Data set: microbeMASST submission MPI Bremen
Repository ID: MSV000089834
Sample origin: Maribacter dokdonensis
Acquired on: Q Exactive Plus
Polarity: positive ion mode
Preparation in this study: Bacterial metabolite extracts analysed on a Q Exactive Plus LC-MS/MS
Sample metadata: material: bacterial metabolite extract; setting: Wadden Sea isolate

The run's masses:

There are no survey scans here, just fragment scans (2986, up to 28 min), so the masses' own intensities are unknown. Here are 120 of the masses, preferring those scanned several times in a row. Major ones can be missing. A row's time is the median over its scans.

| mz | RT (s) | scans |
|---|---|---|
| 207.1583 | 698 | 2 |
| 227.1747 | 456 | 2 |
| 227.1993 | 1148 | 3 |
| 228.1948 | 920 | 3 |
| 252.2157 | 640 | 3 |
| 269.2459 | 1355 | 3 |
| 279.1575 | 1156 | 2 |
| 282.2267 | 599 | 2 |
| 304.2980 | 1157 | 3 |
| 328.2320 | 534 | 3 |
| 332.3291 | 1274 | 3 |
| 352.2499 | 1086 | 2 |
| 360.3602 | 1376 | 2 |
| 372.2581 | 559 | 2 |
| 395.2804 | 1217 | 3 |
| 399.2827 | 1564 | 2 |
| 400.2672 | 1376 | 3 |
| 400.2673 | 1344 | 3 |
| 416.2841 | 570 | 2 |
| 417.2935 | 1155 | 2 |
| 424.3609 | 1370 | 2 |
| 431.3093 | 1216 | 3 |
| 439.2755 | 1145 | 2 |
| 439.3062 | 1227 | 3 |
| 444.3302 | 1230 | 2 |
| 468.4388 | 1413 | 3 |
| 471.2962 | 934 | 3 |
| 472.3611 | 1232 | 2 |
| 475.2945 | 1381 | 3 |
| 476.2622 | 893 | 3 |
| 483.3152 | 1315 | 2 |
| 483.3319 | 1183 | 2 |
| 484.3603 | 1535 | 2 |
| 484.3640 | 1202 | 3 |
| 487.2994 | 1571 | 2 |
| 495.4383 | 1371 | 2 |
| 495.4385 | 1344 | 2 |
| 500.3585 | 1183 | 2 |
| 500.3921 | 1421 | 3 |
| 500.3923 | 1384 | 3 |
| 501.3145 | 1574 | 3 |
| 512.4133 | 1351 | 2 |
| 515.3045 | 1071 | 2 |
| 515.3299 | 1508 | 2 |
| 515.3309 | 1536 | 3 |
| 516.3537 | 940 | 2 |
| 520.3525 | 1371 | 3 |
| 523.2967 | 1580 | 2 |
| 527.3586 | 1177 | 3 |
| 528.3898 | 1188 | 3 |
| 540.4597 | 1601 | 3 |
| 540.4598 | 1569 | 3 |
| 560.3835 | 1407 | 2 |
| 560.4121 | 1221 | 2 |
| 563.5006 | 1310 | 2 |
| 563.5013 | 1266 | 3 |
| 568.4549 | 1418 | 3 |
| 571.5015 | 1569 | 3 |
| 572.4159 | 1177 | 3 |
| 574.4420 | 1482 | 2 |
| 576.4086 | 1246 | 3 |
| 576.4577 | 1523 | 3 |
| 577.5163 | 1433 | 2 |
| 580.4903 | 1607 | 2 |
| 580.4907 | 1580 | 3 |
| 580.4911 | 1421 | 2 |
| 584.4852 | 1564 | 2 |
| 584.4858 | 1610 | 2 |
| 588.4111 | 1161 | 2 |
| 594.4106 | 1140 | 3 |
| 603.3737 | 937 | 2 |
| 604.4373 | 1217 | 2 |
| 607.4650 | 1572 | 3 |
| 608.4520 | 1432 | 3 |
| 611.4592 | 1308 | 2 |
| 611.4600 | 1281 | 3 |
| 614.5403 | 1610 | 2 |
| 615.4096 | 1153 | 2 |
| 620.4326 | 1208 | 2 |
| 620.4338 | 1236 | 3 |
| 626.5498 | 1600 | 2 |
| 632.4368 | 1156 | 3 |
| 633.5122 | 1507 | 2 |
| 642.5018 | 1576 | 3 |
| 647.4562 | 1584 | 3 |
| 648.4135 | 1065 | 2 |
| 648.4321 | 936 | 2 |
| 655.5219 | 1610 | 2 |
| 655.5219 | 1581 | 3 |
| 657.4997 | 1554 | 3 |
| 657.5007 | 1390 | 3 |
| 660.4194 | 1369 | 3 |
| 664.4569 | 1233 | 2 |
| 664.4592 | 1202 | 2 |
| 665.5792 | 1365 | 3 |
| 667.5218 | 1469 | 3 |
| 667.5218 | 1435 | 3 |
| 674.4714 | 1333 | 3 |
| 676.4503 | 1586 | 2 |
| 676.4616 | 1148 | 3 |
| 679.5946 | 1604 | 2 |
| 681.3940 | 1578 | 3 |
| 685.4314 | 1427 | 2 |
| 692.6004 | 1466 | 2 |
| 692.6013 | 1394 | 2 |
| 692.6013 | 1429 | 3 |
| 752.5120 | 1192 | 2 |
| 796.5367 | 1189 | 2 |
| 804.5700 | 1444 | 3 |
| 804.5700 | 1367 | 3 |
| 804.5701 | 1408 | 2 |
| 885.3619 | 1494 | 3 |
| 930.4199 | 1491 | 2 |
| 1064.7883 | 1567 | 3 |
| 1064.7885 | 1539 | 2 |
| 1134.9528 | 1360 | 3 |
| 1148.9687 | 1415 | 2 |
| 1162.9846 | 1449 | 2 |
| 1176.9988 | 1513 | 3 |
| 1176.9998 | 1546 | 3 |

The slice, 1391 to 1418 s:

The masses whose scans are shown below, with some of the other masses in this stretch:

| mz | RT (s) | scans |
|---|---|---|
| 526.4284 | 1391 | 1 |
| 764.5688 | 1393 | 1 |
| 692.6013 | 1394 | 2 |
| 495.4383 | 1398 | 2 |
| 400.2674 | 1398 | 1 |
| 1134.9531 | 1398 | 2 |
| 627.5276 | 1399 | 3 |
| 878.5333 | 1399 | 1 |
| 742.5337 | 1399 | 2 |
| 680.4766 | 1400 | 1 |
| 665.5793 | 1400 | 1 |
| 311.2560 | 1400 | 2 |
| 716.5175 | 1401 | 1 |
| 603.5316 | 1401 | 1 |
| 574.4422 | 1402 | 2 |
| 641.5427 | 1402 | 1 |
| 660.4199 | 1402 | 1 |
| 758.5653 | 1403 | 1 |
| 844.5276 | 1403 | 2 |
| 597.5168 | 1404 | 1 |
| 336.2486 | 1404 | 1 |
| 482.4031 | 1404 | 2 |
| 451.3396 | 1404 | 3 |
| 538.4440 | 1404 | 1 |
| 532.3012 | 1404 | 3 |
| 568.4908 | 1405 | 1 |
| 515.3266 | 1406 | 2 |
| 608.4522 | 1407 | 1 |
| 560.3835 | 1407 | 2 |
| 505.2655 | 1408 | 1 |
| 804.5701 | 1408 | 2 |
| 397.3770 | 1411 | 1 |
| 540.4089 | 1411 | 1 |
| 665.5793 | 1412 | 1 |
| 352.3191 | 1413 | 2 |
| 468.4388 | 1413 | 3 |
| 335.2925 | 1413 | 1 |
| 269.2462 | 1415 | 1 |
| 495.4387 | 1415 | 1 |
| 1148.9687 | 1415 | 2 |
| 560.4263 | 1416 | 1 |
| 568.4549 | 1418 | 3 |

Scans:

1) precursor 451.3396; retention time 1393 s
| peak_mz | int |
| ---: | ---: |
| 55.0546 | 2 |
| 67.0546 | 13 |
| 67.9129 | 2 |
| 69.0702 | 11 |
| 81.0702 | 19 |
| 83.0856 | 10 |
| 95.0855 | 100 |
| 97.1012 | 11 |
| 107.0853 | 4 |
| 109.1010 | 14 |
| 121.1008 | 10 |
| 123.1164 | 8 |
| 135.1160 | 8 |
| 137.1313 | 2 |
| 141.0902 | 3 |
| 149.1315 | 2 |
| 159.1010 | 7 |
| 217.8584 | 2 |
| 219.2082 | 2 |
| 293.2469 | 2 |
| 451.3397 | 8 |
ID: Composition C27H47O5+; not identified further. May be an in-source fragment. Confidence 0.96.
Fragment ions:
- m/z 67.0546 C5H7+
- m/z 69.0702 C5H9+
- m/z 81.0702 C6H9+
- m/z 83.0856 C6H11+
- m/z 95.0855 C7H11+
- m/z 97.1012 C7H13+
- m/z 107.0853 C8H11+
- m/z 109.1010 C8H13+
- m/z 121.1008 C9H13+
- m/z 123.1164 C9H15+
- m/z 135.1160 C10H15+
- m/z 159.1010 C8H15O3+
- m/z 451.3397 C27H47O5+ (precursor)

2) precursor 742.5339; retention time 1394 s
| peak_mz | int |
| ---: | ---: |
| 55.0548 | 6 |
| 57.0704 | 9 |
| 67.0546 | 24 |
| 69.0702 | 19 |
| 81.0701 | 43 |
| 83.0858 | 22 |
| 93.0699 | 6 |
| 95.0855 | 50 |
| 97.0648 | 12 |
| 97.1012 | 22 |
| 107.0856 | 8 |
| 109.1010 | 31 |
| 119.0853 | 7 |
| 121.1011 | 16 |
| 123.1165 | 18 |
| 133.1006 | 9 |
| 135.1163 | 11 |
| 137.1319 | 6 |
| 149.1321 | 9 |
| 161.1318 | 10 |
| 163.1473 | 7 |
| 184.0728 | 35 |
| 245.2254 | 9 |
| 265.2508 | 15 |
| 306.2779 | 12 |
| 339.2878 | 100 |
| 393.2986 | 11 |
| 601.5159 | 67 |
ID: Composition C41H77NO8P+; not identified further. Confidence 1.00. Likely class: Glycerophospholipids.
Fragment ions:
- m/z 55.0548 C4H7+
- m/z 57.0704 C4H9+
- m/z 67.0546 C5H7+
- m/z 69.0702 C5H9+
- m/z 81.0701 C6H9+
- m/z 83.0858 C6H11+
- m/z 93.0699 C7H9+
- m/z 95.0855 C7H11+
- m/z 97.0648 C6H9O+
- m/z 97.1012 C7H13+
- m/z 107.0856 C8H11+
- m/z 109.1010 C8H13+
- m/z 119.0853 C9H11+
- m/z 121.1011 C9H13+
- m/z 123.1165 C9H15+
- m/z 133.1006 C10H13+
- m/z 135.1163 C10H15+
- m/z 137.1319 C10H17+
- m/z 149.1321 C11H17+
- m/z 161.1318 C12H17+
- m/z 163.1473 C12H19+
- m/z 184.0728 C5H15NO4P+
- m/z 245.2254 C18H29+
- m/z 306.2779 C20H36NO+
- m/z 339.2878 C21H39O3+
- m/z 393.2986 C24H41O4+
- m/z 601.5159 C39H69O4+ loss of C2H8NO4P

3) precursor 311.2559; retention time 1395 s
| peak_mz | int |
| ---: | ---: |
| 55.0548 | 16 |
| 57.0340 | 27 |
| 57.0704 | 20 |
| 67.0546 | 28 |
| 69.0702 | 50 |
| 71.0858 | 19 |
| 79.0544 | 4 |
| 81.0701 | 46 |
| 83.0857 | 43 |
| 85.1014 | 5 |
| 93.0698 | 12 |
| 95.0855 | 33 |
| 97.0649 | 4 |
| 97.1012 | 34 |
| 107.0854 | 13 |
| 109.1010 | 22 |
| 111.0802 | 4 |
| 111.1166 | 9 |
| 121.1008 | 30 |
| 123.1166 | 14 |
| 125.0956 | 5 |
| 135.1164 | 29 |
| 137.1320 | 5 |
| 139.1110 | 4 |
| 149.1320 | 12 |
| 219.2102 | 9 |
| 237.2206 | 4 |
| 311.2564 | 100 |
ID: Composition C19H35O3+; not identified further. Confidence 1.00. Likely class: Glycerolipids.
Fragment ions:
- m/z 55.0548 C4H7+
- m/z 57.0340 C3H5O+
- m/z 57.0704 C4H9+
- m/z 67.0546 C5H7+
- m/z 69.0702 C5H9+
- m/z 71.0858 C5H11+
- m/z 79.0544 C6H7+
- m/z 81.0701 C6H9+
- m/z 83.0857 C6H11+
- m/z 85.1014 C6H13+
- m/z 93.0698 C7H9+
- m/z 95.0855 C7H11+
- m/z 97.0649 C6H9O+
- m/z 97.1012 C7H13+
- m/z 107.0854 C8H11+
- m/z 109.1010 C8H13+
- m/z 111.0802 C7H11O+
- m/z 111.1166 C8H15+
- m/z 121.1008 C9H13+ loss of C10H22O3
- m/z 123.1166 C9H15+ loss of C10H20O3
- m/z 125.0956 C8H13O+ loss of C11H22O2
- m/z 135.1164 C10H15+ loss of C9H20O3
- m/z 137.1320 C10H17+ loss of C9H18O3
- m/z 139.1110 C9H15O+ loss of C10H20O2
- m/z 149.1320 C11H17+ loss of C8H18O3
- m/z 219.2102 C16H27+ loss of C3H8O3
- m/z 237.2206 C16H29O+ loss of C3H6O2
- m/z 311.2564 C19H35O3+ (precursor)

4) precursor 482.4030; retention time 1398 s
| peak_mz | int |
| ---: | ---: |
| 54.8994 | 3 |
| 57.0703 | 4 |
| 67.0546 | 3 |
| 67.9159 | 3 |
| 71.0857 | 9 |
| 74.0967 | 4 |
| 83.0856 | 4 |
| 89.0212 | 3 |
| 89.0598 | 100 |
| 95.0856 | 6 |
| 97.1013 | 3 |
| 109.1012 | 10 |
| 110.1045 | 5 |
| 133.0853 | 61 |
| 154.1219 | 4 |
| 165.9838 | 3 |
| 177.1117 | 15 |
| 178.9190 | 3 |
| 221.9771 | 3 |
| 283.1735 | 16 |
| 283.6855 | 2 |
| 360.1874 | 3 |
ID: Likely formula C25H52O7 ([M+NH4]+, ion C25H56NO7+). Confidence 0.91. Likely class: Organooxygen compounds.
Possible structures for C25H52O7 [M+NH4]+ (probability):
- CCCCCCCCCCCCCOCCOCCOCCOCCOCCOCCO, p=0.21
- CCCCCCCCCCCC(C)OCCOCCOCCOCCOCCOCCO (in silico), p=0.12
- CC(C)CCCCCCCCCCOCCOCCOCCOCCOCCOCCO, p=0.03
- something else, p=0.64
Fragment ions:
- m/z 71.0857 C5H11+
- m/z 95.0856 C7H11+
- m/z 109.1012 C8H13+
- m/z 154.1219 C9H16NO+
- m/z 283.1735 C12H27O7+ loss of C13H29N

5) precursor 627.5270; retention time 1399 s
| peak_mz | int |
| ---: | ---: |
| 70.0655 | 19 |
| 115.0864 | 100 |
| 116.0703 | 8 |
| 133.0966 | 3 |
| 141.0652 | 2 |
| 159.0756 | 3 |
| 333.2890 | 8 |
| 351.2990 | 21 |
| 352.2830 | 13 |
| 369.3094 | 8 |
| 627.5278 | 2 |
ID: Likely formula C36H70N2O6 ([M+H]+, ion C36H71N2O6+). Confidence 0.92. Likely class: Carboxylic acids and derivatives.
Fragment ions:
- m/z 70.0655 C4H8N+
- m/z 115.0864 C5H11N2O+
- m/z 116.0703 C5H10NO2+
- m/z 333.2890 C21H37N2O+
- m/z 351.2990 C21H39N2O2+
- m/z 352.2830 C21H38NO3+
- m/z 369.3094 C21H41N2O3+
- m/z 627.5278 C36H71N2O6+ (precursor)

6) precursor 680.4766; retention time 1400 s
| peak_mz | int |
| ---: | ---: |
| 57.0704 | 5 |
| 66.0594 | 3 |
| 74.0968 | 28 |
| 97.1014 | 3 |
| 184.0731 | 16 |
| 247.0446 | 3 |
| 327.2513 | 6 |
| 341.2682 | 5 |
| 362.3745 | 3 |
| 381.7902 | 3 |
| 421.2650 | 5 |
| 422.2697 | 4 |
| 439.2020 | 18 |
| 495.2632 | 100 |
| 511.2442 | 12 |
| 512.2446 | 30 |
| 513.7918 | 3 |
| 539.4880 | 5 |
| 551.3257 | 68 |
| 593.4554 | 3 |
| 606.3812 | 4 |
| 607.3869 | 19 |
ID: Composition C42H67NO4P+; not identified further. This ion alone may not settle the call. Confidence 0.93.
Fragment ions:
- m/z 57.0704 C4H9+
- m/z 184.0731 C5H15NO4P+
- m/z 439.2020 C26H32O4P+
- m/z 495.2632 C30H40O4P+ loss of C12H27N
- m/z 551.3257 C34H48O4P+ loss of C8H19N

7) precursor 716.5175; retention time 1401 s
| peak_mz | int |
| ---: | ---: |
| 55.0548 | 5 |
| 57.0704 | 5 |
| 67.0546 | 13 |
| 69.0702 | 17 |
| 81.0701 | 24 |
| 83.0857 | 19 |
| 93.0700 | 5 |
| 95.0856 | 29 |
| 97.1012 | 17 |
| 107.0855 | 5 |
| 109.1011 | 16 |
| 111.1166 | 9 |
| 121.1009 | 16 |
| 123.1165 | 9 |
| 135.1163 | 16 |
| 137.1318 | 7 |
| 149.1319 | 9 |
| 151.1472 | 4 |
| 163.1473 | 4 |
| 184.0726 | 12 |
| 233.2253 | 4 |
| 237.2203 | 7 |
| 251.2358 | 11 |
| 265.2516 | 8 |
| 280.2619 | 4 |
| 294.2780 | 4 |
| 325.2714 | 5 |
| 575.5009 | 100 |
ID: Composition C39H75NO8P+; not identified further. Confidence 1.00. Likely class: Glycerophospholipids.
Fragment ions:
- m/z 55.0548 C4H7+
- m/z 57.0704 C4H9+
- m/z 67.0546 C5H7+
- m/z 69.0702 C5H9+
- m/z 81.0701 C6H9+
- m/z 83.0857 C6H11+
- m/z 93.0700 C7H9+
- m/z 95.0856 C7H11+
- m/z 97.1012 C7H13+
- m/z 107.0855 C8H11+
- m/z 109.1011 C8H13+
- m/z 111.1166 C8H15+
- m/z 121.1009 C9H13+
- m/z 123.1165 C9H15+
- m/z 135.1163 C10H15+
- m/z 137.1318 C10H17+
- m/z 149.1319 C11H17+
- m/z 184.0726 C5H15NO4P+
- m/z 233.2253 C17H29+
- m/z 237.2203 C16H29O+
- m/z 251.2358 C17H31O+
- m/z 265.2516 C18H33O+
- m/z 294.2780 C19H36NO+
- m/z 575.5009 C37H67O4+ loss of C2H8NO4P

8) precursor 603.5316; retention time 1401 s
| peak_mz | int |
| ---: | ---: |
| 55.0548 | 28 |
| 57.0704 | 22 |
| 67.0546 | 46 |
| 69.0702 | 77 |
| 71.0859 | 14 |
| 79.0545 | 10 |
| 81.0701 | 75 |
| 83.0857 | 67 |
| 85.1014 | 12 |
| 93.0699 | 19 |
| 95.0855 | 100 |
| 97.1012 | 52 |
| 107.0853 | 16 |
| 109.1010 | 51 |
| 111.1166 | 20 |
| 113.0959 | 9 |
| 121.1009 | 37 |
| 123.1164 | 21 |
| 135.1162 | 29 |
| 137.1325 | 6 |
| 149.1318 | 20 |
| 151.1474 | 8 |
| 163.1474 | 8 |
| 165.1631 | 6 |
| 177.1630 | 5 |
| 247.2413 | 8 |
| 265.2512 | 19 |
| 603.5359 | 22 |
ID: Composition C39H71O4+; not identified further. Confidence 1.00. Likely class: Glycerolipids.
Fragment ions:
- m/z 55.0548 C4H7+
- m/z 57.0704 C4H9+
- m/z 67.0546 C5H7+
- m/z 69.0702 C5H9+
- m/z 71.0859 C5H11+
- m/z 79.0545 C6H7+
- m/z 81.0701 C6H9+
- m/z 83.0857 C6H11+
- m/z 85.1014 C6H13+
- m/z 93.0699 C7H9+
- m/z 95.0855 C7H11+
- m/z 97.1012 C7H13+
- m/z 107.0853 C8H11+
- m/z 109.1010 C8H13+
- m/z 111.1166 C8H15+
- m/z 113.0959 C7H13O+
- m/z 121.1009 C9H13+
- m/z 123.1164 C9H15+
- m/z 135.1162 C10H15+
- m/z 137.1325 C10H17+
- m/z 149.1318 C11H17+
- m/z 151.1474 C11H19+
- m/z 163.1474 C12H19+
- m/z 165.1631 C12H21+
- m/z 177.1630 C13H21+
- m/z 247.2413 C18H31+
- m/z 265.2512 C18H33O+
- m/z 603.5359 C39H71O4+ (precursor)

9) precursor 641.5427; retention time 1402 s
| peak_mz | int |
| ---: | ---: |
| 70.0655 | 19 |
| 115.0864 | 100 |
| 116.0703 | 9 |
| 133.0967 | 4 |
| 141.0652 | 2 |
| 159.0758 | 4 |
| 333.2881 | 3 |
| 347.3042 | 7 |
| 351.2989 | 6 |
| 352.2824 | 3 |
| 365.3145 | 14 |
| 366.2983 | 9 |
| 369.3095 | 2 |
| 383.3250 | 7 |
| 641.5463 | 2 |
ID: Likely formula C37H72N2O6 ([M+H]+, ion C37H73N2O6+). Confidence 0.92. Likely class: Carboxylic acids and derivatives.
Possible structures for C37H72N2O6 [M+H]+ (probability):
- CC(C)CCCCCCCCCCCC(CC(=O)NC(CCCN)C(=O)O)OC(=O)CC(O)CCCCCCCCCC(C)C (in silico), p=0.12
- CC(C)CCCCCCCCCCCC(O)CC(=O)NC(CCCN)C(=O)OC(CCCCCCCCCC(C)C)CC(=O)O (in silico), p=0.04
- something else, p=0.84
Fragment ions:
- m/z 70.0655 C4H8N+
- m/z 115.0864 C5H11N2O+
- m/z 116.0703 C5H10NO2+
- m/z 159.0758 C6H11N2O3+
- m/z 347.3042 C22H39N2O+
- m/z 351.2989 C21H39N2O2+
- m/z 365.3145 C22H41N2O2+
- m/z 366.2983 C22H40NO3+
- m/z 383.3250 C22H43N2O3+
- m/z 641.5463 C37H73N2O6+ (precursor)

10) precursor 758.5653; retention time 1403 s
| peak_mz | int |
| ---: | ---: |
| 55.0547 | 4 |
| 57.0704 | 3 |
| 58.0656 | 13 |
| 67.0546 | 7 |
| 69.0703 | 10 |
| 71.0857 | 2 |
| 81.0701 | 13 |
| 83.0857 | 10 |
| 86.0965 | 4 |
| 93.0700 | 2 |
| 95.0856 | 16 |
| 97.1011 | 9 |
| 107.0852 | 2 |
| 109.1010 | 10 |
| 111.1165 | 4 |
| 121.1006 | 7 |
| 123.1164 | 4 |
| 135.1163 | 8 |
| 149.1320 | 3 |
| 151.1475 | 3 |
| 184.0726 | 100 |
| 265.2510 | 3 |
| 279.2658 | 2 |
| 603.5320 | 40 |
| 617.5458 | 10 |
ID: Composition C42H81NO8P+; not identified further. Confidence 0.98. Likely class: Glycerophospholipids.
Fragment ions:
- m/z 58.0656 C3H8N+
- m/z 67.0546 C5H7+
- m/z 69.0703 C5H9+
- m/z 81.0701 C6H9+
- m/z 83.0857 C6H11+
- m/z 86.0965 C5H12N+
- m/z 95.0856 C7H11+
- m/z 97.1011 C7H13+
- m/z 109.1010 C8H13+
- m/z 121.1006 C9H13+
- m/z 135.1163 C10H15+
- m/z 184.0726 C5H15NO4P+
- m/z 603.5320 C39H71O4+ loss of C3H10NO4P

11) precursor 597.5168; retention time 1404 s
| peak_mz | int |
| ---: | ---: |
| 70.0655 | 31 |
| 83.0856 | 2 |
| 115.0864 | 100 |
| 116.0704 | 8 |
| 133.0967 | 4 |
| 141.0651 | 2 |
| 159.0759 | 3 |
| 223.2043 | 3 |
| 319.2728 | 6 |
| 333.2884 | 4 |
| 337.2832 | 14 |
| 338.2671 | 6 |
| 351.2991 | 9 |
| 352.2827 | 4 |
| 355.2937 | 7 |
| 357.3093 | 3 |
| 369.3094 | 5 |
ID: Composition C35H69N2O5+; not identified further. Confidence 1.00. Likely class: Carboxylic acids and derivatives.
Fragment ions:
- m/z 70.0655 C4H8N+
- m/z 115.0864 C5H11N2O+
- m/z 116.0704 C5H10NO2+
- m/z 319.2728 C20H35N2O+
- m/z 337.2832 C20H37N2O2+
- m/z 338.2671 C20H36NO3+
- m/z 351.2991 C21H39N2O2+
- m/z 352.2827 C21H38NO3+
- m/z 355.2937 C20H39N2O3+
- m/z 369.3094 C21H41N2O3+

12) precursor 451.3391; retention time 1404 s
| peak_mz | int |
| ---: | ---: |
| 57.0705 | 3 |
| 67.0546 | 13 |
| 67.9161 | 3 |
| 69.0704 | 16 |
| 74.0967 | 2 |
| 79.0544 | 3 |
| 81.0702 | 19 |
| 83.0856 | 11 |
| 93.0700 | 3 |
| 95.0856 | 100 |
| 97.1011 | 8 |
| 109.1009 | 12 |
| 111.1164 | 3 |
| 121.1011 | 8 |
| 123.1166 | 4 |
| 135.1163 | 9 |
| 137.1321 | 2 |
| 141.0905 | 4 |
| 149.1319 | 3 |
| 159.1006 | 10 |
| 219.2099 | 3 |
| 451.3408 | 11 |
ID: Composition C27H47O5+; not identified further. Confidence 0.96.
Fragment ions:
- m/z 67.0546 C5H7+
- m/z 69.0704 C5H9+
- m/z 81.0702 C6H9+
- m/z 83.0856 C6H11+
- m/z 95.0856 C7H11+
- m/z 97.1011 C7H13+
- m/z 109.1009 C8H13+
- m/z 121.1011 C9H13+
- m/z 123.1166 C9H15+
- m/z 135.1163 C10H15+
- m/z 159.1006 C8H15O3+
- m/z 451.3408 C27H47O5+ (precursor)

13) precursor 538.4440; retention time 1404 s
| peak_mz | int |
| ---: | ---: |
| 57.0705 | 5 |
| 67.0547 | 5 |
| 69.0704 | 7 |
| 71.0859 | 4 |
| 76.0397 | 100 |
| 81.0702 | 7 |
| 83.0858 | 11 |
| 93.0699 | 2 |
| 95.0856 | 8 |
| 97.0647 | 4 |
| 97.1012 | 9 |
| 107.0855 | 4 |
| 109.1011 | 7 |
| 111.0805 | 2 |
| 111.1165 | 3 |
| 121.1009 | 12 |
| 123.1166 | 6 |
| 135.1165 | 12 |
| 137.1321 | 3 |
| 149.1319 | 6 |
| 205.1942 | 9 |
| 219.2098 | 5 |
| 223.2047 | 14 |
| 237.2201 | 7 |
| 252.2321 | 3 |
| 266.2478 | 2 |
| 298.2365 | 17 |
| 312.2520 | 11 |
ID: Composition C32H60NO5+; not identified further. Confidence 1.00. Likely class: Carboxylic acids and derivatives.
Fragment ions:
- m/z 57.0705 C4H9+
- m/z 67.0547 C5H7+
- m/z 69.0704 C5H9+
- m/z 76.0397 C2H6NO2+
- m/z 81.0702 C6H9+
- m/z 83.0858 C6H11+
- m/z 95.0856 C7H11+
- m/z 97.1012 C7H13+
- m/z 107.0855 C8H11+
- m/z 109.1011 C8H13+
- m/z 121.1009 C9H13+
- m/z 123.1166 C9H15+
- m/z 135.1165 C10H15+
- m/z 149.1319 C11H17+
- m/z 205.1942 C15H25+
- m/z 219.2098 C16H27+
- m/z 223.2047 C15H27O+
- m/z 237.2201 C16H29O+
- m/z 298.2365 C17H32NO3+
- m/z 312.2520 C18H34NO3+

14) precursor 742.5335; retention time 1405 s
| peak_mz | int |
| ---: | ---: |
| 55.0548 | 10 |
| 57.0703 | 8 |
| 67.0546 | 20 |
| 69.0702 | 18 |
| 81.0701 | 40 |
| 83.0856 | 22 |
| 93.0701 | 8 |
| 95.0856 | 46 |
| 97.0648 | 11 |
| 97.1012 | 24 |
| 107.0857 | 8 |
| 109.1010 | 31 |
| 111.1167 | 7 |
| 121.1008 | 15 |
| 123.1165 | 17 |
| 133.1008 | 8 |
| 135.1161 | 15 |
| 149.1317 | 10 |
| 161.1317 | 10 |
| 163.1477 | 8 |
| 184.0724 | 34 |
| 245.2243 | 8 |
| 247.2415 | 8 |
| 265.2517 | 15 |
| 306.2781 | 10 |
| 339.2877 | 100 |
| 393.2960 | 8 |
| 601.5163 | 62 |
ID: Composition C41H77NO8P+; not identified further. Confidence 1.00. Likely class: Glycerophospholipids.
Fragment ions:
- m/z 55.0548 C4H7+
- m/z 57.0703 C4H9+
- m/z 67.0546 C5H7+
- m/z 69.0702 C5H9+
- m/z 81.0701 C6H9+
- m/z 83.0856 C6H11+
- m/z 93.0701 C7H9+
- m/z 95.0856 C7H11+
- m/z 97.0648 C6H9O+
- m/z 97.1012 C7H13+
- m/z 107.0857 C8H11+
- m/z 109.1010 C8H13+
- m/z 111.1167 C8H15+
- m/z 121.1008 C9H13+
- m/z 123.1165 C9H15+
- m/z 133.1008 C10H13+
- m/z 135.1161 C10H15+
- m/z 149.1317 C11H17+
- m/z 161.1317 C12H17+
- m/z 163.1477 C12H19+
- m/z 184.0724 C5H15NO4P+
- m/z 247.2415 C18H31+
- m/z 265.2517 C18H33O+
- m/z 306.2781 C20H36NO+
- m/z 339.2877 C21H39O3+
- m/z 601.5163 C39H69O4+ loss of C2H8NO4P

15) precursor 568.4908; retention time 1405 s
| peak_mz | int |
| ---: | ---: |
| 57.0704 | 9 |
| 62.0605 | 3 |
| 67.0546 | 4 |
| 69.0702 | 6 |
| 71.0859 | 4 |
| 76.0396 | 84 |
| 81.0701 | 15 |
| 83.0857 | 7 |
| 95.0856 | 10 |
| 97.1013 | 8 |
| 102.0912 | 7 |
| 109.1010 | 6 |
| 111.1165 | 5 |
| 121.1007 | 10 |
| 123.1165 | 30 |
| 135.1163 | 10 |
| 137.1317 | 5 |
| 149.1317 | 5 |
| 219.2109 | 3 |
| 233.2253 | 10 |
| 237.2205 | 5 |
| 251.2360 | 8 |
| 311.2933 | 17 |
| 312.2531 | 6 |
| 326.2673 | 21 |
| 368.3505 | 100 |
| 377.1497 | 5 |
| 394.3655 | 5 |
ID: Composition C34H66NO5+; not identified further. Confidence 1.00. Likely class: Carboxylic acids and derivatives.
Fragment ions:
- m/z 57.0704 C4H9+
- m/z 67.0546 C5H7+
- m/z 69.0702 C5H9+
- m/z 71.0859 C5H11+
- m/z 76.0396 C2H6NO2+
- m/z 81.0701 C6H9+
- m/z 83.0857 C6H11+
- m/z 95.0856 C7H11+
- m/z 97.1013 C7H13+
- m/z 102.0912 C5H12NO+
- m/z 109.1010 C8H13+
- m/z 111.1165 C8H15+
- m/z 121.1007 C9H13+
- m/z 123.1165 C9H15+
- m/z 135.1163 C10H15+
- m/z 137.1317 C10H17+
- m/z 149.1317 C11H17+
- m/z 233.2253 C17H29+
- m/z 237.2205 C16H29O+
- m/z 251.2360 C17H31O+
- m/z 311.2933 C20H39O2+
- m/z 312.2531 C18H34NO3+
- m/z 326.2673 C19H36NO3+
- m/z 368.3505 C23H46NO2+

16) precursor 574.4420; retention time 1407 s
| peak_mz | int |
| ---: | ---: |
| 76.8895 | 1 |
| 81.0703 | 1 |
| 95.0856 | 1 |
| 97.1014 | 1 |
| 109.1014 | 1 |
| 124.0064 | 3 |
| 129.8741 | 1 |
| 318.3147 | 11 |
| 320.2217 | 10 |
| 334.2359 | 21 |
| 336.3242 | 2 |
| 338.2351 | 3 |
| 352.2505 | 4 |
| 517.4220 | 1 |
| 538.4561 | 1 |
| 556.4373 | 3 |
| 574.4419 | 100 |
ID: Likely formula C33H61NO5 ([M+Na]+, ion C33H61NNaO5+). Confidence 0.90. Likely class: Carboxylic acids and derivatives. This ion alone may not settle the call.
Fragment ions:
- m/z 109.1014 C8H13+
- m/z 318.3147 C22H40N+
- m/z 320.2217 C19H30NO3+
- m/z 517.4220 C31H58NaO4+ loss of C2H3NO
- m/z 574.4419 C33H61NNaO5+ (precursor)

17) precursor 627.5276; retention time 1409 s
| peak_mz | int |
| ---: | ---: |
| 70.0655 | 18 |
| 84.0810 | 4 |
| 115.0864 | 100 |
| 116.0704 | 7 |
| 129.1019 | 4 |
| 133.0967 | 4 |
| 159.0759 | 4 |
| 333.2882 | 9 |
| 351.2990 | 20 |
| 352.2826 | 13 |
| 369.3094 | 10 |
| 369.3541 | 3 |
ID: Likely formula C36H70N2O6 ([M+H]+, ion C36H71N2O6+). Confidence 0.92. Likely class: Carboxylic acids and derivatives.
Fragment ions:
- m/z 70.0655 C4H8N+
- m/z 84.0810 C5H10N+
- m/z 115.0864 C5H11N2O+
- m/z 116.0704 C5H10NO2+
- m/z 133.0967 C5H13N2O2+
- m/z 333.2882 C21H37N2O+
- m/z 351.2990 C21H39N2O2+
- m/z 352.2826 C21H38NO3+
- m/z 369.3094 C21H41N2O3+

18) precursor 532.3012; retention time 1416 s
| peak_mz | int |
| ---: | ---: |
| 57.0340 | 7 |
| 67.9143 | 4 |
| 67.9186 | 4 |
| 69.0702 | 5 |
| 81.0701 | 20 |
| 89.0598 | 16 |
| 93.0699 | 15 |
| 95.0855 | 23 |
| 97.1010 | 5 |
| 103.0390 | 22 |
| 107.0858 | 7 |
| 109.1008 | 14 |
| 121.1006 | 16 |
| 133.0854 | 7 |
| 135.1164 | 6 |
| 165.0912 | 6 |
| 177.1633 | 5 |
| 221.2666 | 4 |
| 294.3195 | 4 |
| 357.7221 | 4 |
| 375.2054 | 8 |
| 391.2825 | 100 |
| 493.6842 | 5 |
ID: Composition C26H47NO8P+; not identified further. Confidence 1.00. Likely class: Glycerophospholipids.
Fragment ions:
- m/z 57.0340 C3H5O+
- m/z 69.0702 C5H9+
- m/z 81.0701 C6H9+
- m/z 89.0598 C4H9O2+
- m/z 93.0699 C7H9+
- m/z 95.0855 C7H11+
- m/z 97.1010 C7H13+
- m/z 103.0390 C4H7O3+
- m/z 107.0858 C8H11+
- m/z 109.1008 C8H13+
- m/z 121.1006 C9H13+
- m/z 133.0854 C6H13O3+
- m/z 135.1164 C10H15+
- m/z 165.0912 C10H13O2+
- m/z 177.1633 C13H21+
- m/z 391.2825 C24H39O4+ loss of C2H8NO4P

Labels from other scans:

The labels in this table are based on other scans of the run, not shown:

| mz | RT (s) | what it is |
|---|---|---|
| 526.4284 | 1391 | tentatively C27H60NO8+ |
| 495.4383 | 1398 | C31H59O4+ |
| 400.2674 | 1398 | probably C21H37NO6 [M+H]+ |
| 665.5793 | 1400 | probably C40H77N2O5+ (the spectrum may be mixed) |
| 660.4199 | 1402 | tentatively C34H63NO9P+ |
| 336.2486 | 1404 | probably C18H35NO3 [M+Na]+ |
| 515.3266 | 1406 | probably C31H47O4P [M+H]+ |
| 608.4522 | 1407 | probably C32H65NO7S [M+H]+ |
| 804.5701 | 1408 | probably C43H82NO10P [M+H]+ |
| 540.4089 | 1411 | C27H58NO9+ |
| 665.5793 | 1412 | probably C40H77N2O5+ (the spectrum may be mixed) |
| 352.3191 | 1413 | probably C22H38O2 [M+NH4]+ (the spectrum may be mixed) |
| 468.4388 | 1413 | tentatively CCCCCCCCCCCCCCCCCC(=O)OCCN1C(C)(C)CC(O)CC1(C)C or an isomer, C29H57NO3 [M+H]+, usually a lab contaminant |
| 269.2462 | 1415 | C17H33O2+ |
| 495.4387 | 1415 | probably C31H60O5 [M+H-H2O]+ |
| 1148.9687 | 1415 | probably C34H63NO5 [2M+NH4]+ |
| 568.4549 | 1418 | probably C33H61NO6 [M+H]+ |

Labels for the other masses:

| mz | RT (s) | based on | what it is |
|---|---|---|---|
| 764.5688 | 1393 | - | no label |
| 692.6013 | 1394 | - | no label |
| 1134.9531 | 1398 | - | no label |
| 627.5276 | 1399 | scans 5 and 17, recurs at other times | probably C36H70N2O6 [M+H]+ (perhaps background, or a peak's tail) |
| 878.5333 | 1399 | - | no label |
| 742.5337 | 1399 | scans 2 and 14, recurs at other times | C41H77NO8P+ (perhaps background, or a peak's tail) |
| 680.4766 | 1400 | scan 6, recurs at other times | probably C42H67NO4P+ (perhaps background, or a peak's tail) |
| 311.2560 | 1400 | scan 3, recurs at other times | C19H35O3+ (perhaps background, or a peak's tail) |
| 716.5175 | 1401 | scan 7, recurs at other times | C39H75NO8P+ (perhaps background, or a peak's tail) |
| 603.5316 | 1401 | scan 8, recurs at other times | C39H71O4+ (perhaps background, or a peak's tail) |
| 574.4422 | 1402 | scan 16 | probably C33H61NO5 [M+Na]+ |
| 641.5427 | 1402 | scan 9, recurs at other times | probably C37H72N2O6 [M+H]+ (perhaps background, or a peak's tail) |
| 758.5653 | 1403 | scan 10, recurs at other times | C42H81NO8P+ (perhaps background, or a peak's tail) |
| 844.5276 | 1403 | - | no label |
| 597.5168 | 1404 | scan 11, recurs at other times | C35H69N2O5+ (perhaps background, or a peak's tail) |
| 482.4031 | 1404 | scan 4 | probably C25H52O7 [M+NH4]+ |
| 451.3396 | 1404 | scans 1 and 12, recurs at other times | C27H47O5+ (perhaps background, or a peak's tail) |
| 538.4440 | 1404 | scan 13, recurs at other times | C32H60NO5+ (perhaps background, or a peak's tail) |
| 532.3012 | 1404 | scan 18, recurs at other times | C26H47NO8P+ (perhaps background, or a peak's tail) |
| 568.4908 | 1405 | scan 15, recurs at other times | C34H66NO5+ (perhaps background, or a peak's tail) |
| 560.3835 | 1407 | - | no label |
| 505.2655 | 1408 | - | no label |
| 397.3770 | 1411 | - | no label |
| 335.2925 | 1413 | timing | probably [M+H]+ of the molecule that gives 352.3191 (C22H38O2) |
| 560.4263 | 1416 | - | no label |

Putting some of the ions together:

- At 1413 s, 2 masses probably come from one molecule, C22H38O2: 352.3191 [M+NH4]+ and 335.2925 [M+H]+.